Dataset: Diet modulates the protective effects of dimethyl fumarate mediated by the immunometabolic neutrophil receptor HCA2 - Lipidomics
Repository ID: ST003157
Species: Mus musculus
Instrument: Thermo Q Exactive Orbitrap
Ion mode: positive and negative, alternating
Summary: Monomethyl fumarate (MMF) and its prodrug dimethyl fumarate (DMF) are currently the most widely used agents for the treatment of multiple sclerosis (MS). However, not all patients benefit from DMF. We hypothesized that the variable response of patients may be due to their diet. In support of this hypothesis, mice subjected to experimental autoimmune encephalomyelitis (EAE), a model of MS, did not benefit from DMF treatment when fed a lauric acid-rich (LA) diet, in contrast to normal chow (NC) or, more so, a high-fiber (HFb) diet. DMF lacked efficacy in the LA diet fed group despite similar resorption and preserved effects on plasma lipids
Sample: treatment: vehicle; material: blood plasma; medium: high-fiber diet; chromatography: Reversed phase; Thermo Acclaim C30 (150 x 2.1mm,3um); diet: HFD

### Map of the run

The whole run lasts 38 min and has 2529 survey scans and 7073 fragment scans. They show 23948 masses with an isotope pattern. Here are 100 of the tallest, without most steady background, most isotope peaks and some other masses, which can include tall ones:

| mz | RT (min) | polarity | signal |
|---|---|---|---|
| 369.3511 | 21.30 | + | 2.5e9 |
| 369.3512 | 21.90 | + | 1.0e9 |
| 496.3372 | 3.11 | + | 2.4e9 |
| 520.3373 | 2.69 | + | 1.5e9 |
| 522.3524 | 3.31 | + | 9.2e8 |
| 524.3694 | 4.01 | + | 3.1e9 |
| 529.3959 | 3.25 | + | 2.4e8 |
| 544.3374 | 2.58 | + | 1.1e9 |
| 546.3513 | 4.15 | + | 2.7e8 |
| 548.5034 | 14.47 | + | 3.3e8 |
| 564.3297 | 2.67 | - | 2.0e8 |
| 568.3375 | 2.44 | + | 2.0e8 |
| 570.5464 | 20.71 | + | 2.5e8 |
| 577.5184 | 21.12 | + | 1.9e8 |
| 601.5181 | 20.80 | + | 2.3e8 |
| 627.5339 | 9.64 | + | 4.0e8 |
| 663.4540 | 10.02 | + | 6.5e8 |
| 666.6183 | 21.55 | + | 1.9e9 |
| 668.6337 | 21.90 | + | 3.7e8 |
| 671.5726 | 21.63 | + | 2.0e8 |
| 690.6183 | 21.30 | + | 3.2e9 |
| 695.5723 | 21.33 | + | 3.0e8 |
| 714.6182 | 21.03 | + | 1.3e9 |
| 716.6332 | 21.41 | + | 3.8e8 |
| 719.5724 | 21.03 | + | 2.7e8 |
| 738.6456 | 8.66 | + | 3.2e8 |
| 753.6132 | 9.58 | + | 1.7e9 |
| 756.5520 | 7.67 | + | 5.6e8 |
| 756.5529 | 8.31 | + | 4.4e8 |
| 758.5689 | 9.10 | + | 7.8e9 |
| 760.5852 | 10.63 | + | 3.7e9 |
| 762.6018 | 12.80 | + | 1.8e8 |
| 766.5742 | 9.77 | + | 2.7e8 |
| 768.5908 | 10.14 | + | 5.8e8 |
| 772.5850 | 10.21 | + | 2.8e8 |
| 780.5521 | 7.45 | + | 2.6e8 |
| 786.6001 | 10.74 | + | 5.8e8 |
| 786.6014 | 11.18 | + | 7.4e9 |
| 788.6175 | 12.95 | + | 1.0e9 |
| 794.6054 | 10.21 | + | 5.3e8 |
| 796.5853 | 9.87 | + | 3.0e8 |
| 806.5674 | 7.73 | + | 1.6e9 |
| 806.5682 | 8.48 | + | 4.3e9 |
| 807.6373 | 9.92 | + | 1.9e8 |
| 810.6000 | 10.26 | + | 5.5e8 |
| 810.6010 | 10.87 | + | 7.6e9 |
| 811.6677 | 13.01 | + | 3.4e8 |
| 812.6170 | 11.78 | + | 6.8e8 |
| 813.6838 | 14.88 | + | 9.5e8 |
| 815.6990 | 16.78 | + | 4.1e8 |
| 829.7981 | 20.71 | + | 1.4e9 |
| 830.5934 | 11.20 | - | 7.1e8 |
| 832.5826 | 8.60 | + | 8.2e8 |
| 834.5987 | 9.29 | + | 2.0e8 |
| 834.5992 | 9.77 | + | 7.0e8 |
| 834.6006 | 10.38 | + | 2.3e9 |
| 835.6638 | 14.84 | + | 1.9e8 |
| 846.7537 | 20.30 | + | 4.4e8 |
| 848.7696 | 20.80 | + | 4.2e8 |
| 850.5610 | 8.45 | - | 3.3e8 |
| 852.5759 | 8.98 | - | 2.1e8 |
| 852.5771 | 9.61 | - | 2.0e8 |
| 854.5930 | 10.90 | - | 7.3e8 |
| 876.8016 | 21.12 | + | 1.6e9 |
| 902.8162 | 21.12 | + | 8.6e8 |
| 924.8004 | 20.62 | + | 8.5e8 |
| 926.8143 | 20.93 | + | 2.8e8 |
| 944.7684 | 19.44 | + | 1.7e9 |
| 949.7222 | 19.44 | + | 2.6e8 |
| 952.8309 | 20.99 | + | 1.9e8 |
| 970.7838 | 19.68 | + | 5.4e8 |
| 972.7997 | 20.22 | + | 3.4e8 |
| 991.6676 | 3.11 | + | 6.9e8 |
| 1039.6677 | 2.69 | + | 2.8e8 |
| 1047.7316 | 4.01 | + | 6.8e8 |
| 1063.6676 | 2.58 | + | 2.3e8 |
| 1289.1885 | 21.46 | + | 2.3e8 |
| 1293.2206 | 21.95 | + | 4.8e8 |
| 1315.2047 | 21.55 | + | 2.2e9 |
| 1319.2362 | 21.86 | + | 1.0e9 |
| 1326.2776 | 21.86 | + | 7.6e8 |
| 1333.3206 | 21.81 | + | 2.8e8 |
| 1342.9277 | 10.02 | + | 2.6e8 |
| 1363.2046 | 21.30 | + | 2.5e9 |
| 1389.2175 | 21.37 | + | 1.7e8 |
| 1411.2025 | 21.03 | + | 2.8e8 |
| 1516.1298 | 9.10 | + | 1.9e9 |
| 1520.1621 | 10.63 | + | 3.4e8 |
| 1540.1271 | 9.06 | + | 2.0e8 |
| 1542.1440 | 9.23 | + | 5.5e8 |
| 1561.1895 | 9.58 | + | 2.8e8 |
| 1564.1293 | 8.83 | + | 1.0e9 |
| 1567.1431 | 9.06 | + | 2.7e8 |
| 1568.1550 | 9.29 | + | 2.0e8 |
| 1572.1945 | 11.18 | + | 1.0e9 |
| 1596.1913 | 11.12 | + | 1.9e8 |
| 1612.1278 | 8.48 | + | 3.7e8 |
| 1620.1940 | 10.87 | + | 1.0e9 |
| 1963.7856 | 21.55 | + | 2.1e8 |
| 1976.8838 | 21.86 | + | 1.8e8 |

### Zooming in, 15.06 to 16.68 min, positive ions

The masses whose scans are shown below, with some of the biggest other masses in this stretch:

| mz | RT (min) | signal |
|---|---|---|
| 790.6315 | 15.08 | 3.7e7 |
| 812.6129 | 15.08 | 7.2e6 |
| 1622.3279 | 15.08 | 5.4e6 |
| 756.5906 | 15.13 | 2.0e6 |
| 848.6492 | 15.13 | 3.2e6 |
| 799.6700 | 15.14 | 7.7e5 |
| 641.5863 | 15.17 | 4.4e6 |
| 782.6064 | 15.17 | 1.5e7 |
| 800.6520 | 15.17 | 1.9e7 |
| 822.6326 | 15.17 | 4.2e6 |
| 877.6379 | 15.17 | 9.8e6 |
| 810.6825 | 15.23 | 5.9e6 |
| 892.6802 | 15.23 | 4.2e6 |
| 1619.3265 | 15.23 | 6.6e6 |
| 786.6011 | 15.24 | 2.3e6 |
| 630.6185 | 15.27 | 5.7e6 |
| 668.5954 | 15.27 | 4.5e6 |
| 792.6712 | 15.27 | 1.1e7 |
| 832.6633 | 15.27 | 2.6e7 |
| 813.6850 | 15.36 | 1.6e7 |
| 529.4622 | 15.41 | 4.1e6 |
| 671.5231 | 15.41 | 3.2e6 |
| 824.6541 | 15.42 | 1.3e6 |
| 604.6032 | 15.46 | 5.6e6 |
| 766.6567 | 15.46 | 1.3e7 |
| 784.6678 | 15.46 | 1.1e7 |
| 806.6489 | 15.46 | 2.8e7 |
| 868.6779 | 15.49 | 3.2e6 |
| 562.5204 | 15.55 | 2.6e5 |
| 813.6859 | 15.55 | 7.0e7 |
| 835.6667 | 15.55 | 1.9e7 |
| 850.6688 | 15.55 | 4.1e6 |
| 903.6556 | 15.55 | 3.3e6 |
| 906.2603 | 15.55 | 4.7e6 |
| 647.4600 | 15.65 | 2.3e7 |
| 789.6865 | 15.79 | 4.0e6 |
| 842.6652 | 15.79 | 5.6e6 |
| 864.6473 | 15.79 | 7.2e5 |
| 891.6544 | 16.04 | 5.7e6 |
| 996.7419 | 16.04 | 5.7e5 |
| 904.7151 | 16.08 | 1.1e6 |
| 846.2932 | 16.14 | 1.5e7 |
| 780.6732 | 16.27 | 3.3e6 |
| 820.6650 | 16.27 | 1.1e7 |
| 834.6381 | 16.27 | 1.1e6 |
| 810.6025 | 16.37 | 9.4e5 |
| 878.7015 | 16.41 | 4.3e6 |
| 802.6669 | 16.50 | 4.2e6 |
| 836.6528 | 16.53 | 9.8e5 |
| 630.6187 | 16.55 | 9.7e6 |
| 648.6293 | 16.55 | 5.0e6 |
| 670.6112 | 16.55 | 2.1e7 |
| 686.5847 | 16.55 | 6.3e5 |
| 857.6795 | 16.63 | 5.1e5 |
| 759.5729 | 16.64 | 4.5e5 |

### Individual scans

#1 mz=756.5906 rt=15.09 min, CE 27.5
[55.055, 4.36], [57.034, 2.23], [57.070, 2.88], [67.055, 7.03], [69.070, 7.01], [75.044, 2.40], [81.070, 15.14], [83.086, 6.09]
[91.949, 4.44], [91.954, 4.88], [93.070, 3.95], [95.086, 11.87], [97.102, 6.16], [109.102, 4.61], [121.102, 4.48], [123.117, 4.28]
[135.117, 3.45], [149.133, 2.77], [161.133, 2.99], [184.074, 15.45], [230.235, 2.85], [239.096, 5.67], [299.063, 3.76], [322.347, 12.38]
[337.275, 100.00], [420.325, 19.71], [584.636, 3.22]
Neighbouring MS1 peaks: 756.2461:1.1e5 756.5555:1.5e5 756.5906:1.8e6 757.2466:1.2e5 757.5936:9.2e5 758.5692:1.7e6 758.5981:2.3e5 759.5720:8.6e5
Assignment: The ion is C43H83NO7P+. Confidence 1.00. Class: Glycerophospholipids.
Peak assignments:
- 420.325 C22H47NO4P+
- 337.275 C21H37O3+
- 322.347 C22H44N+
- 184.074 C5H15NO4P+
- 123.117 C9H15+
- 121.102 C9H13+
- 109.102 C8H13+
- 97.102 C7H13+
- 95.086 C7H11+
- 83.086 C6H11+
- 81.070 C6H9+
- 69.070 C5H9+
- 67.055 C5H7+
- 55.055 C4H7+

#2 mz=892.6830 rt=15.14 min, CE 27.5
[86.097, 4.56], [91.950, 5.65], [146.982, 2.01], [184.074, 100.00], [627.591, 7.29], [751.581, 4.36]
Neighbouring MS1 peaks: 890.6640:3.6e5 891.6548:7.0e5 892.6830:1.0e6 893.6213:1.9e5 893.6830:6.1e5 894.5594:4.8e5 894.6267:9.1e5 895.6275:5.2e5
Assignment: Lipid PC 44:5 (C52H94NO8P, [M+H]+); chains and positions are not fixed. Confidence 0.92.
Peak assignments:
- 184.074 C5H15NO4P+
- 86.097 C5H12N+

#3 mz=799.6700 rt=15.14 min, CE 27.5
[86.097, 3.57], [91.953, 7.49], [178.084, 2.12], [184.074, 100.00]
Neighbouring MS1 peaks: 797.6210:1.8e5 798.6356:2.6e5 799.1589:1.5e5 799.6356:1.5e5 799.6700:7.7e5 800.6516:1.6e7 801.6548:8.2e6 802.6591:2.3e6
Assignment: sphingomyelin; SM 41:2;O2; C46H91N2O6P; [M+H]+. Sum composition; the individual chains are not resolved.
Peak assignments:
- 184.074 C5H15NO4P+

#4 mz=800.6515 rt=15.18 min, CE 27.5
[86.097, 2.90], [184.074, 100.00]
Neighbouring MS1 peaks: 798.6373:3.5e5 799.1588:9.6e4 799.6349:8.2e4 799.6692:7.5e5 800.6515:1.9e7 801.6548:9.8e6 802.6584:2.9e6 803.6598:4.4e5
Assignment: Ion C46H91NO7P+, likely [M+H]+ of C46H90NO7P; structure open. Confidence 0.95.
Peak assignments:
- 184.074 C5H15NO4P+

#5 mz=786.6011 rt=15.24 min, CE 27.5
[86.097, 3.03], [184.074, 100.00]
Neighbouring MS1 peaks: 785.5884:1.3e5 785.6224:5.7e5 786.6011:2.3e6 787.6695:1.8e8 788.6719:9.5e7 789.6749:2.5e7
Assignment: phosphatidylcholine; PC 36:2; C44H84NO8P; [M+H]+. Sum composition; the individual chains are not resolved.
Peak assignments:
- 184.074 C5H15NO4P+

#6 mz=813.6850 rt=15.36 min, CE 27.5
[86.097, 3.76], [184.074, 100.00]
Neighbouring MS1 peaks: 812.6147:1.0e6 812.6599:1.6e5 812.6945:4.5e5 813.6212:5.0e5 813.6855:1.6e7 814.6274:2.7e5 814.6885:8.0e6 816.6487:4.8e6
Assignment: SM 42:2;O2, C47H93N2O6P, [M+H]+; sphingomyelin by its class-specific fragments. Sum composition; the individual chains are not resolved.
Peak assignments:
- 184.074 C5H15NO4P+

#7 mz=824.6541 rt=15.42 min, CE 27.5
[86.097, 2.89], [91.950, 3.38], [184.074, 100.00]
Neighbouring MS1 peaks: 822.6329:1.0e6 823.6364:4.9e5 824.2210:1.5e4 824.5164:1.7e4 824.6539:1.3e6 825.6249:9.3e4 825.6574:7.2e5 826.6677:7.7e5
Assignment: Lipid: PC O-40:4 (C48H90NO7P, [M+H]+). Sum composition; the individual chains are not resolved.
Peak assignments:
- 184.074 C5H15NO4P+

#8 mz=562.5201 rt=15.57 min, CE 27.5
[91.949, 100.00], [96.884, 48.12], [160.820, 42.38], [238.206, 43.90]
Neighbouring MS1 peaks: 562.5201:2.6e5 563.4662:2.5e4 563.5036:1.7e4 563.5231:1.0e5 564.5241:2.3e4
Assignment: Likely inorganic or metal-containing ion. Confidence 0.65.

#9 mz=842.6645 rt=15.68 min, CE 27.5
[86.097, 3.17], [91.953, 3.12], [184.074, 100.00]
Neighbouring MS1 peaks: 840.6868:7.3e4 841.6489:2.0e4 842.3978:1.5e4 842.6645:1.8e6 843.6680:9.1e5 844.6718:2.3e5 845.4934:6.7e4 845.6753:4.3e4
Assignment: Fragments are those of a phosphatidylcholine. Mass fits PC 40:2, C48H92NO8P, as [M+H]+.
Peak assignments:
- 184.074 C5H15NO4P+

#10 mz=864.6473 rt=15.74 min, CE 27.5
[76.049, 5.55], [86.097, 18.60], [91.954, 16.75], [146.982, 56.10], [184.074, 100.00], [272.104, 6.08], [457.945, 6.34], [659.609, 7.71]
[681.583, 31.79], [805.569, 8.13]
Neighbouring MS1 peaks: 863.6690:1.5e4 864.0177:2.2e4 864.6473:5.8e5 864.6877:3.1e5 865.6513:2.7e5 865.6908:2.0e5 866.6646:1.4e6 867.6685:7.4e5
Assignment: Elutes with scan 9, and together they fit one molecule, C48H92NO8P, as [M+H]+ there and [M+Na]+ here. The ion is then C48H92NNaO8P+.
Peak assignments:
- 805.569 C45H83NaO8P+
- 146.982 C2H5NaO4P+
- 86.097 C5H12N+

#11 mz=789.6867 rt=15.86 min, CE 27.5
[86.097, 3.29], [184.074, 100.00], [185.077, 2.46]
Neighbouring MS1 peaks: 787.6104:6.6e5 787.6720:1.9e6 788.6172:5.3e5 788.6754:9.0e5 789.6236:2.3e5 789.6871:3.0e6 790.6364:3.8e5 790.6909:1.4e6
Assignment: Ion C45H94N2O6P+, likely [M+H]+ of C45H93N2O6P; structure open. Confidence 0.92.
Peak assignments:
- 184.074 C5H15NO4P+

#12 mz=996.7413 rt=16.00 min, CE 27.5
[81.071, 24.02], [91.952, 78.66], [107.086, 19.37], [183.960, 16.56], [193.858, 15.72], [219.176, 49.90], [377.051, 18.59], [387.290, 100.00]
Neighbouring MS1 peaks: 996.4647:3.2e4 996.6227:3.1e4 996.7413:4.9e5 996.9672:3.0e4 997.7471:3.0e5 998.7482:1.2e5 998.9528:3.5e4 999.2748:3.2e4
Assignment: By mass alone: 107.086 C8H11+, 81.071 C6H9+. No formula scored well. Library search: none.

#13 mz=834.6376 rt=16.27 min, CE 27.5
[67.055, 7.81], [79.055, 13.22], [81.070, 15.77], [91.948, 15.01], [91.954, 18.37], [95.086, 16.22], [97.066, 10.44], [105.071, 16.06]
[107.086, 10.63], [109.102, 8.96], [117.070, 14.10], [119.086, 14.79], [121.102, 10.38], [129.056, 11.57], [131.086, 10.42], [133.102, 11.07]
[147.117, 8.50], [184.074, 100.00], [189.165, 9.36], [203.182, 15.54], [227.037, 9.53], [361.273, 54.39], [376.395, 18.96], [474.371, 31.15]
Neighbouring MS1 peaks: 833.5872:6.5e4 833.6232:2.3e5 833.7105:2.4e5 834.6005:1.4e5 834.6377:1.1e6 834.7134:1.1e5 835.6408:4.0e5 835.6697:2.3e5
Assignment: The ion is C49H89NO7P+. Confidence 0.93.
Peak assignments:
- 474.371 C26H53NO4P+
- 376.395 C26H50N+
- 361.273 C23H37O3+
- 203.182 C15H23+
- 189.165 C14H21+
- 184.074 C5H15NO4P+
- 147.117 C11H15+
- 133.102 C10H13+
- 131.086 C10H11+
- 129.056 C6H9O3+
- 121.102 C9H13+
- 119.086 C9H11+
- 117.070 C9H9+
- 109.102 C8H13+
- 107.086 C8H11+
- 105.071 C8H9+
- 97.066 C6H9O+
- 95.086 C7H11+
- 81.070 C6H9+
- 79.055 C6H7+
- 67.055 C5H7+

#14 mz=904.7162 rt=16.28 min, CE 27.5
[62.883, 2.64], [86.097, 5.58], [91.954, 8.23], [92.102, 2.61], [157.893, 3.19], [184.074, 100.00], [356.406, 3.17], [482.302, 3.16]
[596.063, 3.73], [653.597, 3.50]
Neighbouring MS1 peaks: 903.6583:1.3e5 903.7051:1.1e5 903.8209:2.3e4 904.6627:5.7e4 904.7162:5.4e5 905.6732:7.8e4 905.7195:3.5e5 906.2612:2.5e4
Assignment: Ion C54H99NO7P+, likely [M+H]+ of C54H98NO7P; structure open. Confidence 0.87. Class: Glycerophospholipids.
Peak assignments:
- 184.074 C5H15NO4P+
- 86.097 C5H12N+

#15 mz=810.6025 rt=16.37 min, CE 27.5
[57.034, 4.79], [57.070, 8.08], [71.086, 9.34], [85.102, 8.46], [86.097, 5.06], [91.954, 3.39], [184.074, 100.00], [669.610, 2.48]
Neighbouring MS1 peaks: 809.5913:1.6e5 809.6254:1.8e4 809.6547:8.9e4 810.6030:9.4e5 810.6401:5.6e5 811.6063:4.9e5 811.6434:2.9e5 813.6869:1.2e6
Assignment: phosphatidylcholine; PC 38:4; C46H84NO8P; [M+H]+.
Peak assignments:
- 184.074 C5H15NO4P+
- 86.097 C5H12N+
- 85.102 C6H13+
- 71.086 C5H11+
- 57.070 C4H9+
- 57.034 C3H5O+

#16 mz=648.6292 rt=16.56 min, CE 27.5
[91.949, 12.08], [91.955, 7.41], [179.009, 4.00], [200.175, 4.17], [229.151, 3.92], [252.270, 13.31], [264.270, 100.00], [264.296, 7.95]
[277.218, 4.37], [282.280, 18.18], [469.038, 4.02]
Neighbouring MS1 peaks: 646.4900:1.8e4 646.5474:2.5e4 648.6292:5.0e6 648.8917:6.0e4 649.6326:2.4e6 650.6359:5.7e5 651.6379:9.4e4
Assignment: Level 3: Cer 18:1;O2/24:1 | C42H81NO3 | [M+H]+.
Peak assignments:
- 282.280 C18H36NO+
- 277.218 C18H29O2+
- 264.270 C18H34N+
- 252.270 C17H34N+

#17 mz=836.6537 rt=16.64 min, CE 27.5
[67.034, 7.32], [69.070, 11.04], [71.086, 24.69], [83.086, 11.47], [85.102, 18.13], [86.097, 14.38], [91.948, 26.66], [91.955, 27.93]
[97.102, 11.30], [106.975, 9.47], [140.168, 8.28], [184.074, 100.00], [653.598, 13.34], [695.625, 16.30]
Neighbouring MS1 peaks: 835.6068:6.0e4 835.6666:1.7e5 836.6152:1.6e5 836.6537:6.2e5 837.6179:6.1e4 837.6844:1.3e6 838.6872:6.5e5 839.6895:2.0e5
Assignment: Precursor ion composition C49H91NO7P+; no structure assigned.
Peak assignments:
- 184.074 C5H15NO4P+
- 97.102 C7H13+
- 86.097 C5H12N+
- 85.102 C6H13+
- 83.086 C6H11+
- 71.086 C5H11+
- 69.070 C5H9+

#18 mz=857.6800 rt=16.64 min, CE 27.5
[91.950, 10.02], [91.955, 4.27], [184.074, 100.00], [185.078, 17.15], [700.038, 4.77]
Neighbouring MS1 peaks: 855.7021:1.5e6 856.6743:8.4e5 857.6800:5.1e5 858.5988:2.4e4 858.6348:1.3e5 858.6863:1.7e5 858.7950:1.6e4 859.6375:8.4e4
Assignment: Ion formula probably C49H95NO8P+.

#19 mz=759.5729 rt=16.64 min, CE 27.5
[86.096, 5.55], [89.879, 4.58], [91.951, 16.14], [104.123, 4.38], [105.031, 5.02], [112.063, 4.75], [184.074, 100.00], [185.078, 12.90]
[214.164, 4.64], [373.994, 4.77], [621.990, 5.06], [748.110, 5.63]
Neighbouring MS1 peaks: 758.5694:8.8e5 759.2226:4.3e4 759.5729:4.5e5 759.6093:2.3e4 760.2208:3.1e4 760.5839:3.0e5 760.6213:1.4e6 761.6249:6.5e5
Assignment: Lipid PC 34:2 (C42H80NO8P, [M+H]+); chains and positions are not fixed. The selected precursor is its M+1 isotope peak. Confidence 0.93.

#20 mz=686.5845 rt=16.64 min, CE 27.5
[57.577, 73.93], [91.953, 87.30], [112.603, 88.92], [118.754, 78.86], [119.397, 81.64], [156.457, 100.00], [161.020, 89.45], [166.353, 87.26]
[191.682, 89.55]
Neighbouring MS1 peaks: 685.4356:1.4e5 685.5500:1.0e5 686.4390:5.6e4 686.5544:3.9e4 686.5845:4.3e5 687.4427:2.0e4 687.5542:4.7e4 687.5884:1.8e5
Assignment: Comes out with scan 16, and together they fit one molecule, C42H81NO3, as [M+H]+ there and [M+K]+ here. So this ion is probably C42H81KNO3+.

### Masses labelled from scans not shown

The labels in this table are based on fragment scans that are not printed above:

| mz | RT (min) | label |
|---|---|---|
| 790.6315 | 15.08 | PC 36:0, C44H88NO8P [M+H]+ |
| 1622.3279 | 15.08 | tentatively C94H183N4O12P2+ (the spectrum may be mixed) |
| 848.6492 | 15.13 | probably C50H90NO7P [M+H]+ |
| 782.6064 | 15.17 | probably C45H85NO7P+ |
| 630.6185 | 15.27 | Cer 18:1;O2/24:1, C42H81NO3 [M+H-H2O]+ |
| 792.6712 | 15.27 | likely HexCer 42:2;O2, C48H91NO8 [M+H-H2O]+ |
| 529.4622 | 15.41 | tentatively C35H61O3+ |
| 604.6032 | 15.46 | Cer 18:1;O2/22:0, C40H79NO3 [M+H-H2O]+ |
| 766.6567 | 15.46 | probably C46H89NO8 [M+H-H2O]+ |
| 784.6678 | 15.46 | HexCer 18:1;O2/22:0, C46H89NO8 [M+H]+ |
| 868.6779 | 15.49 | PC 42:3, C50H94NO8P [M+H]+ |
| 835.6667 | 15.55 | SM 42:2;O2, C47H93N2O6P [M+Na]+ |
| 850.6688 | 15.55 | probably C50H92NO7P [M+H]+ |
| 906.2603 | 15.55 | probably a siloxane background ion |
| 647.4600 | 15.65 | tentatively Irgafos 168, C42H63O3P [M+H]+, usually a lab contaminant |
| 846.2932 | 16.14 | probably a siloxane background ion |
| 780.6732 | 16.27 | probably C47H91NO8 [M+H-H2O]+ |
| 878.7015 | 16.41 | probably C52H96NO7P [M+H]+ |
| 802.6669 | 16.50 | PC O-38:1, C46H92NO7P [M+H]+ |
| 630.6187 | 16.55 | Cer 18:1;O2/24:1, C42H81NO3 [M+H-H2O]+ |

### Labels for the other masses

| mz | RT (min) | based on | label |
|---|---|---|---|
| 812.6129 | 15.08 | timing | probably [M+Na]+ of the molecule that gives 790.6315 (PC 36:0) |
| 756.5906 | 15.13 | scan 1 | C43H83NO7P+ |
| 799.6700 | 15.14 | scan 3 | SM 41:2;O2, C46H91N2O6P [M+H]+ |
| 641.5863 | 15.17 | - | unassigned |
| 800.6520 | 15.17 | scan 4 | probably C46H90NO7P [M+H]+ |
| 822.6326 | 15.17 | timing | probably [M+Na]+ of the molecule that gives 800.6520 (C46H90NO7P) |
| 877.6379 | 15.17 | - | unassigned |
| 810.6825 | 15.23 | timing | probably [M+H]+ of the molecule that gives 792.6712 (likely HexCer 42:2;O2) |
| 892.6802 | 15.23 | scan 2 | PC 44:5, C52H94NO8P [M+H]+ |
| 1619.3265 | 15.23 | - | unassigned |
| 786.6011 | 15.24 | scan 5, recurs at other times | PC 36:2, C44H84NO8P [M+H]+ (perhaps background, or a peak's tail) |
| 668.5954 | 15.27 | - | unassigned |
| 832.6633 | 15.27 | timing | probably [M+Na]+ of the molecule that gives 792.6712 (likely HexCer 42:2;O2) |
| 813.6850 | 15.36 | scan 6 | SM 42:2;O2, C47H93N2O6P [M+H]+ |
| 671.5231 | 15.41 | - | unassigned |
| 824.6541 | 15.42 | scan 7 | PC O-40:4, C48H90NO7P [M+H]+ |
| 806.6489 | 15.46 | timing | probably [M+Na]+ of the molecule that gives 784.6678 (HexCer 18:1;O2/22:0) |
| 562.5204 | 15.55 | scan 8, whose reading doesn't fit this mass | unassigned |
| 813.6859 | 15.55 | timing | probably [M+H]+ of the molecule that gives 835.6667 (SM 42:2;O2) |
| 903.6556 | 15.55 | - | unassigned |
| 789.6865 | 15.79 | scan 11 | probably C45H93N2O6P [M+H]+ |
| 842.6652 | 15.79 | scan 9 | PC 40:2, C48H92NO8P [M+H]+ |
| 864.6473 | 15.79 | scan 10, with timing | probably [M+Na]+ of the molecule that gives 842.6652 (PC 40:2) |
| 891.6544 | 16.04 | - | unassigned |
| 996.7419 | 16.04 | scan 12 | unassigned |
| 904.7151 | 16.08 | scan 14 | probably C54H98NO7P [M+H]+ |
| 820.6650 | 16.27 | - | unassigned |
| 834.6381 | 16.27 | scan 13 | C49H89NO7P+ |
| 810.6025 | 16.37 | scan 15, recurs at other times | PC 38:4, C46H84NO8P [M+H]+ (perhaps background, or a peak's tail) |
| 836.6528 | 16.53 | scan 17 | C49H91NO7P+ |
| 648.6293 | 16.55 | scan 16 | Cer 18:1;O2/24:1, C42H81NO3 [M+H]+ |
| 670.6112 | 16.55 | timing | probably [M+Na]+ of the molecule that gives 648.6293 (Cer 18:1;O2/24:1) |
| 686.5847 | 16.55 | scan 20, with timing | probably [M+K]+ of the molecule that gives 648.6293 (Cer 18:1;O2/24:1) |
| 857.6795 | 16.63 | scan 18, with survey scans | probably an isotope peak of 856.6733 |
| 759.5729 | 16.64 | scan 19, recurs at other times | perhaps an isotope peak of C42H81NO8P+ (perhaps background, or a peak's tail) |

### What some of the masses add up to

- At 15.08 min, 2 masses probably come from one molecule, PC 36:0 (C44H88NO8P): 790.6315 [M+H]+ and 812.6129 [M+Na]+.
- At 15.17 min, 2 masses probably come from one molecule, C46H90NO7P: 800.6520 [M+H]+ and 822.6326 [M+Na]+.
- At 15.27 min, 3 masses probably come from one molecule, likely HexCer 42:2;O2 (C48H91NO8): 792.6712 [M+H-H2O]+, 810.6825 [M+H]+ and 832.6633 [M+Na]+.
- At 15.46 min, 2 masses probably come from one molecule, HexCer 18:1;O2/22:0 (C46H89NO8): 784.6678 [M+H]+ and 806.6489 [M+Na]+.
- At 15.55 min, 2 masses probably come from one molecule, SM 42:2;O2 (C47H93N2O6P): 835.6667 [M+Na]+ and 813.6859 [M+H]+.
- At 15.79 min, 2 masses probably come from one molecule, PC 40:2 (C48H92NO8P): 842.6652 [M+H]+ and 864.6473 [M+Na]+.
- At 16.55 min, 3 masses probably come from one molecule, Cer 18:1;O2/24:1 (C42H81NO3): 648.6293 [M+H]+, 670.6112 [M+Na]+ and 686.5847 [M+K]+.